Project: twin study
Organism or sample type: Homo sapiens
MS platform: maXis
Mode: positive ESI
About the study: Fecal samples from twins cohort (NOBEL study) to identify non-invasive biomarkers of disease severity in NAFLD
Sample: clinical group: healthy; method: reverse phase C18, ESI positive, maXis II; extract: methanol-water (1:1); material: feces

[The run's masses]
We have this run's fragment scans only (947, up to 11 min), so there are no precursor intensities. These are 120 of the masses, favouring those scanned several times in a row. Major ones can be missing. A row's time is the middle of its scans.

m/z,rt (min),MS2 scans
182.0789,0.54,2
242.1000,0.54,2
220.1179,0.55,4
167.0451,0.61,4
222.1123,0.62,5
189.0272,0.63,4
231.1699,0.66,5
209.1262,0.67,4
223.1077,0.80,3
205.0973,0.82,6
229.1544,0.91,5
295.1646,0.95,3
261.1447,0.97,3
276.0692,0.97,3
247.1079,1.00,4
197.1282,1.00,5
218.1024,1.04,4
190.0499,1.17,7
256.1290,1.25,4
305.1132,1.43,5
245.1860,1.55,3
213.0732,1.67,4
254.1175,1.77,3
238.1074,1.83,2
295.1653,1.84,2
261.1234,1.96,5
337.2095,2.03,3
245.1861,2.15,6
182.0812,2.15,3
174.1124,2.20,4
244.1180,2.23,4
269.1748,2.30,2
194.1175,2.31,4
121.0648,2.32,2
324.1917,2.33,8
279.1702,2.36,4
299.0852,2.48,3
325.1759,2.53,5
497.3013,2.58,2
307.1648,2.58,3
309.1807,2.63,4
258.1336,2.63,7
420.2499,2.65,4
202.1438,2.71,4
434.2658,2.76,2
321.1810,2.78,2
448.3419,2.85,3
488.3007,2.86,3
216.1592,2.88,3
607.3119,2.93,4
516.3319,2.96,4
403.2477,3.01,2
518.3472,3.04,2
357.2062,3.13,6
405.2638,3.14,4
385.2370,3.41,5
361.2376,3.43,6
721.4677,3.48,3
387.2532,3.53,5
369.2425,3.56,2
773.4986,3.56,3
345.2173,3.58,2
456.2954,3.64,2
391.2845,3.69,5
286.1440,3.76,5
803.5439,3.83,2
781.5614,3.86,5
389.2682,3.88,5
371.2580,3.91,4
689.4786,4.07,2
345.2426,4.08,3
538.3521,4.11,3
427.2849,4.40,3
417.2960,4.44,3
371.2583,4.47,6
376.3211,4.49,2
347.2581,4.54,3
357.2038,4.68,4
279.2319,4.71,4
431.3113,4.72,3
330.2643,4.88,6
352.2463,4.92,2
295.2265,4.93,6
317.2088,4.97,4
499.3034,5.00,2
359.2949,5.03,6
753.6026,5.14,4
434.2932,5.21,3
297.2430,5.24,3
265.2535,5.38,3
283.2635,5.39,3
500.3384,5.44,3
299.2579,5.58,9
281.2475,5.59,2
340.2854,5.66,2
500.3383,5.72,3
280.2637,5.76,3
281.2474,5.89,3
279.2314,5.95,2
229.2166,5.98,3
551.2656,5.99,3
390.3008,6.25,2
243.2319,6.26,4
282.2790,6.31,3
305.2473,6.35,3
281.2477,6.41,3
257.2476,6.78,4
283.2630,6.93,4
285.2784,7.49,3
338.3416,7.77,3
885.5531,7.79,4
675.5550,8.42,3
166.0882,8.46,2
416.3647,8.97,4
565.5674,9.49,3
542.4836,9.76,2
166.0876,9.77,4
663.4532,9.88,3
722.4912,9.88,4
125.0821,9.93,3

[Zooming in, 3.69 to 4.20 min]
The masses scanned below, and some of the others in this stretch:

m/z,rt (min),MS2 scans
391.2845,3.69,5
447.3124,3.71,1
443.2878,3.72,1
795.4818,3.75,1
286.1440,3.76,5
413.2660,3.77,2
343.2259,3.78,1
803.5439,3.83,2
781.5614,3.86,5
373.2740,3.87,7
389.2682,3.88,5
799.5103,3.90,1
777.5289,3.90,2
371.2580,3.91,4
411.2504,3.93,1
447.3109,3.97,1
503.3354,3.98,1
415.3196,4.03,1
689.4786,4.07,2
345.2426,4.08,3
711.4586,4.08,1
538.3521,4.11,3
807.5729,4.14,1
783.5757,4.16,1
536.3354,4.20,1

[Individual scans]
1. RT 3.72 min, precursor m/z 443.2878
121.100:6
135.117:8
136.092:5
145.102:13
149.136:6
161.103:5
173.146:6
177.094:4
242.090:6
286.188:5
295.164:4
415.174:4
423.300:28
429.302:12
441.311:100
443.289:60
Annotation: Best ion formula, uncertain: C24H40N2NaO4+. This ion alone may not settle the call. Some main peaks are unassigned, so the spectrum may be mixed.

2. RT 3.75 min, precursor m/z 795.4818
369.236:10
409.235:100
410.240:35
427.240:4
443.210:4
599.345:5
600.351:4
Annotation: Best ion formula, uncertain: C48H68NaO8+. This ion alone may not settle the call. Confidence 0.69.

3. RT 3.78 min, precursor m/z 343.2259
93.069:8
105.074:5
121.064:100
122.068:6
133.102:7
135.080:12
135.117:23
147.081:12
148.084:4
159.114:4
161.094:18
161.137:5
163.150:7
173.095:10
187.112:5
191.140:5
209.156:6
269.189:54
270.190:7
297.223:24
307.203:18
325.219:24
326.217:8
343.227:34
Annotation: Ion C22H31O3+, likely [M+H]+ of C22H30O3; structure open. A better scan would help confirm this. Confidence 0.72.
Peak assignments:
343.227 C22H31O3+ (precursor)
269.189 C19H25O+ (loss of C3H6O2)
187.112 C13H15O+
147.081 C10H11O+
135.117 C10H15+
135.080 C9H11O+
133.102 C10H13+
121.064 C8H9O+
93.069 C7H9+
Possible structures for C22H30O3 [M+H]+ (probability):
0.18 boldenone propionate, CCC(=O)OC1CCC2C3CCC4=CC(=O)C=CC4(C)C3CCC12C
0.08 CC(=O)COC1CCC2C3CCC4=CC(=O)C=CC4(C)C3CCC12C
0.04 3-oxo-23,24-bisnorchola-1,4-dien-22-oate, CC(C(=O)O)C1CCC2C3CCC4=CC(=O)C=CC4(C)C3CCC12C
0.70 something else

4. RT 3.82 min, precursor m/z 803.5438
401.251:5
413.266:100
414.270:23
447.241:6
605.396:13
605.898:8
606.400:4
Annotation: The ion is C48H76NaO8+. A better scan would help confirm this. Confidence 0.96.

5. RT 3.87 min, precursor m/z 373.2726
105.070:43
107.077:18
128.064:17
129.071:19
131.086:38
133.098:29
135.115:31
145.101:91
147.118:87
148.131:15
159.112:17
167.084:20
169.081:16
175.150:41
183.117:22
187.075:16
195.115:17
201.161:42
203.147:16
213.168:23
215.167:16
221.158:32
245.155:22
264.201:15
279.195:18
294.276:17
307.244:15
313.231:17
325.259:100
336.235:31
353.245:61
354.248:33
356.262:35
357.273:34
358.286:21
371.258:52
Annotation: Best ion formula, uncertain: C24H37O3+. Some main peaks are unassigned, so the spectrum may be mixed.

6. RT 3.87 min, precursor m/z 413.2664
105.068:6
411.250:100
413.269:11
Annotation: Best ion formula, uncertain: C24H38NaO4+.

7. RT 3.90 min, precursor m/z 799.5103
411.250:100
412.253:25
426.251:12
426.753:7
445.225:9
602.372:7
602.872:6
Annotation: Best ion formula, uncertain: C48H72NaO8+. A better scan would help confirm this. Confidence 0.78.
Peak assignments:
426.251 C28H35NaO2+•
411.250 C24H36NaO4+

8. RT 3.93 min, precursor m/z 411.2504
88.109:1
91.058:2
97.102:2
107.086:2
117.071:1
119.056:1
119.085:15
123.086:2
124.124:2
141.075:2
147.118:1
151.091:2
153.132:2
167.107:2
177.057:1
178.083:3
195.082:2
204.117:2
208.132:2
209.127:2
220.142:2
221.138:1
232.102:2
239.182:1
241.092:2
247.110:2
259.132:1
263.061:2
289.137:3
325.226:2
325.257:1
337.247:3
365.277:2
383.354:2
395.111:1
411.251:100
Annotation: The ion is C24H36NaO4+. This ion alone may not settle the call.

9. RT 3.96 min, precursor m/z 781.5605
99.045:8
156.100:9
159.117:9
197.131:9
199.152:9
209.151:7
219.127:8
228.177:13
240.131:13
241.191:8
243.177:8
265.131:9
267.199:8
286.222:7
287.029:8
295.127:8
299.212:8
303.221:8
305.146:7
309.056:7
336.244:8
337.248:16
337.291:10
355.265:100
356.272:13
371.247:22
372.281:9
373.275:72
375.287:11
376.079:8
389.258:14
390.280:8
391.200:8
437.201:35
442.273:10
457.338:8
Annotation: Best ion formula, uncertain: C48H77O8+.

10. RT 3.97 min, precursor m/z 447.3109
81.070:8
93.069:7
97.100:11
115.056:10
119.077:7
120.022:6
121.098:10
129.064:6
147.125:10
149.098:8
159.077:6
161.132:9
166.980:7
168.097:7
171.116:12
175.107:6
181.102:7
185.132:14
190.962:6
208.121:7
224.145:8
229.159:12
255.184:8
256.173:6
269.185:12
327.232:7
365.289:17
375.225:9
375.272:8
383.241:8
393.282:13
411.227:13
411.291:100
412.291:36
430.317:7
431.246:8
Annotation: The ion is C27H43O5+. Confidence 0.95.
Peak assignments:
411.291 C27H39O3+ (loss of 2 H2O)
327.232 C22H31O2+
229.159 C16H21O+
185.132 C14H17+
181.102 C14H13+
171.116 C13H15+
161.132 C12H17+
97.100 C7H13+
81.070 C6H9+
Possible structures for C27H44O6 [M+H-H2O]+ (probability):
0.10 Ecdysone, CC(C(O)CCC(C)(C)O)C1CCC2(O)C3=CC(=O)C4CC(O)C(O)CC4(C)C3CCC12C
0.90 something else

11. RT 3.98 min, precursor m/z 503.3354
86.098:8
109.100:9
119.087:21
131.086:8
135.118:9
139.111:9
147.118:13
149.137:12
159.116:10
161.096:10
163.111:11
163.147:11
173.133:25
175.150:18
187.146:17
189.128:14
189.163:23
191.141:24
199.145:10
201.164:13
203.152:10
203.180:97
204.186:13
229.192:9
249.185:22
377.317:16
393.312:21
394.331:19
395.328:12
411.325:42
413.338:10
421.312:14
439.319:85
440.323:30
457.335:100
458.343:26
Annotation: The ion is C30H47O6+. A better scan would help confirm this.

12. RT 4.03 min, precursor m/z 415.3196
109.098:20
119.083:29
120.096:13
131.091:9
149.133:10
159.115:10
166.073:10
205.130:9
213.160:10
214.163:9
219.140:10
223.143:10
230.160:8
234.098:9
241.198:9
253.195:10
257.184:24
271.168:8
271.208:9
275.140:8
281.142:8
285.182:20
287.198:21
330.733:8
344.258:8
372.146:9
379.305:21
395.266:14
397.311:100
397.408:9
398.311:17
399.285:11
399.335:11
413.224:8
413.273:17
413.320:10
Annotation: The ion is C27H43O3+. Some main peaks are unassigned, so the spectrum may be mixed.

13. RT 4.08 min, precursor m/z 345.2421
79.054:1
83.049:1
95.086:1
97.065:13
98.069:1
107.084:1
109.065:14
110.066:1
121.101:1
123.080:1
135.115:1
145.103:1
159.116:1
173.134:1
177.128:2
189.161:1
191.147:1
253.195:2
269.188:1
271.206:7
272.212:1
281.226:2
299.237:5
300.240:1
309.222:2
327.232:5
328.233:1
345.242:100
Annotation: The ion is C22H33O3+. Confidence 1.00. Likely class: Steroids and steroid derivatives.
Peak assignments:
345.242 C22H33O3+ (precursor)
327.232 C22H31O2+ (loss of H2O)
309.222 C22H29O+ (loss of 2 H2O)
299.237 C21H31O+ (loss of CH2O2)
281.226 C21H29+ (loss of CH2O2 + H2O)
271.206 C19H27O+ (loss of C3H6O2)
253.195 C19H25+ (loss of C3H8O3)
177.128 C12H17O+
159.116 C12H15+
123.080 C8H11O+
121.101 C9H13+
109.065 C7H9O+
97.065 C6H9O+
95.086 C7H11+
83.049 C5H7O+
79.054 C6H7+

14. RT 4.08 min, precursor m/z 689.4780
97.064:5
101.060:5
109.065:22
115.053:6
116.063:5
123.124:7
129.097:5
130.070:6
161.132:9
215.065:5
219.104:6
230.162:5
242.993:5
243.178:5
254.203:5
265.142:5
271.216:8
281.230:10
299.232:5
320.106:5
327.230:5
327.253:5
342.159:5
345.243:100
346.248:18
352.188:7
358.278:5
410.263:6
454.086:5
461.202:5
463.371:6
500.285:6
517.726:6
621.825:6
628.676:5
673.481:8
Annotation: Best ion formula, uncertain: C44H65O6+. A better scan would help confirm this. Confidence 0.80.
Peak assignments:
345.243 C22H33O3+
327.253 C19H35O4+
265.142 C15H21O4+
161.132 C12H17+
115.053 C9H7+
109.065 C7H9O+
101.060 C5H9O2+
97.064 C6H9O+

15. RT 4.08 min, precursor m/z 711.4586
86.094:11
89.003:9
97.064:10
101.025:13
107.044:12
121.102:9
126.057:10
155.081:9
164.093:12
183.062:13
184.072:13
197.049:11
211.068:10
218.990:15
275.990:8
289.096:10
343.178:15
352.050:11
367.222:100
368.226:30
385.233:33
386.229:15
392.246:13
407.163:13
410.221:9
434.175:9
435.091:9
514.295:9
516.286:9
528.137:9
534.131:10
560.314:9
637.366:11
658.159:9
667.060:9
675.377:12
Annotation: The ion is C44H64NaO6+. A better scan would help confirm this.

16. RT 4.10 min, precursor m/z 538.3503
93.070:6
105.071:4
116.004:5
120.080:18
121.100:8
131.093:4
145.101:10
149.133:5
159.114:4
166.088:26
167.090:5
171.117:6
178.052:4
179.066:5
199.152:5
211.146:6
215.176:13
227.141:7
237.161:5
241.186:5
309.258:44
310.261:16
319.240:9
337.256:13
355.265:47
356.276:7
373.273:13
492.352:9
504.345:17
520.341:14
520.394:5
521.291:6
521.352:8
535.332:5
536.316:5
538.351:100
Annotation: Best ion formula, uncertain: C33H48NO5+. A better scan would help confirm this.

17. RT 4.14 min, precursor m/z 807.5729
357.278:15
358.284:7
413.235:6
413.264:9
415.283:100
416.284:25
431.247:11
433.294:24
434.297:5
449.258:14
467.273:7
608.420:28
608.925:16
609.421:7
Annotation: The ion is C48H80NaO8+. A better scan would help confirm this. Confidence 0.95.
Peak assignments:
413.264 C24H38NaO4+

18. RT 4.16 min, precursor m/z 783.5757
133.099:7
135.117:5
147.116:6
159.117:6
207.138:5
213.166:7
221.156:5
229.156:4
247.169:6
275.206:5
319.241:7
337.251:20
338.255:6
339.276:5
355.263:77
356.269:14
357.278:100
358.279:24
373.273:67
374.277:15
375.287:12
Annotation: Tentatively CC(CCC(=O)O)C1CCC2C3C(O)CC4CC(OC(=O)CCC(C)C5CCC6C7C(O)CC8CC(O)CCC8(C)C7CC(O)C56C)CCC4(C)C3CCC12C or a related isomer (C48H78O8, [M+H]+). Confidence 0.51.
Peak assignments:
373.273 C24H37O3+
357.278 C24H37O2+
355.263 C24H35O2+
337.251 C24H33O+
319.241 C24H31+
247.169 C16H23O2+
207.138 C13H19O2+
159.117 C12H15+
147.116 C11H15+
135.117 C10H15+
Possible structures for C48H78O8 [M+H]+ (probability):
0.38 CC(CCC(=O)O)C1CCC2C3C(O)CC4CC(OC(=O)CCC(C)C5CCC6C7C(O)CC8CC(O)CCC8(C)C7CC(O)C56C)CCC4(C)C3CCC12C
0.10 CC(CCC(=O)OC1CCC2(C)C(C1)CC(O)C1C2CC(O)C2(C)C(C(C)CCC(=O)O)CCC12)C1CCC2C3CCC4CC(O)CCC4(C)C3CC(O)C12C
0.07 CC(CCC(=O)OC1CCC2(C)C(C1)CC(O)C1C2CC(O)C2(C)C(C(C)CCC(=O)O)CCC12)C1CCC2C3C(O)CC4CC(O)CCC4(C)C3CCC12C
0.45 something else

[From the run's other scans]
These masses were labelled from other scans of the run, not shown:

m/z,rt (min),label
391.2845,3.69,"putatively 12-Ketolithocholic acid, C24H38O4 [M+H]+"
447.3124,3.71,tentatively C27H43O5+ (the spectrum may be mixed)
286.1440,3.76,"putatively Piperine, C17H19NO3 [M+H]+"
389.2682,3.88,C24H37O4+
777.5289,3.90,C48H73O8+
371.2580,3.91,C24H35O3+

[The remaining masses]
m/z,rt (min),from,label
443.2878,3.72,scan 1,tentatively C24H40N2NaO4+ (the spectrum may be mixed)
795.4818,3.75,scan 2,tentatively C48H68NaO8+
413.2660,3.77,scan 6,tentatively C24H38NaO4+
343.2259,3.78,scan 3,probably C22H30O3 [M+H]+
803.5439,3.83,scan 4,probably C48H76NaO8+
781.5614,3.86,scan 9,tentatively C48H77O8+
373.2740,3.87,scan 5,tentatively C24H37O3+ (the spectrum may be mixed)
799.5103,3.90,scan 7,tentatively C48H72NaO8+
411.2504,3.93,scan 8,probably C24H36NaO4+
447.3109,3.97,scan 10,C27H43O5+
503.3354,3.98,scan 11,probably C30H47O6+
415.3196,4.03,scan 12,probably C27H43O3+ (the spectrum may be mixed)
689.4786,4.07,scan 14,tentatively C44H65O6+
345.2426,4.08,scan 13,C22H33O3+
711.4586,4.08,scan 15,probably C44H64NaO6+
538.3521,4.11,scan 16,tentatively C33H48NO5+
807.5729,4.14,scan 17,probably C48H80NaO8+
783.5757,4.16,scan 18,"tentatively CC(CCC(=O)O)C1CCC2C3C(O)CC4CC(OC(=O)CCC(C)C5CCC6C7C(O)CC8CC(O)CCC8(C)C7CC(O)C56C)CCC4(C)C3CCC12C or an isomer, C48H78O8 [M+H]+"
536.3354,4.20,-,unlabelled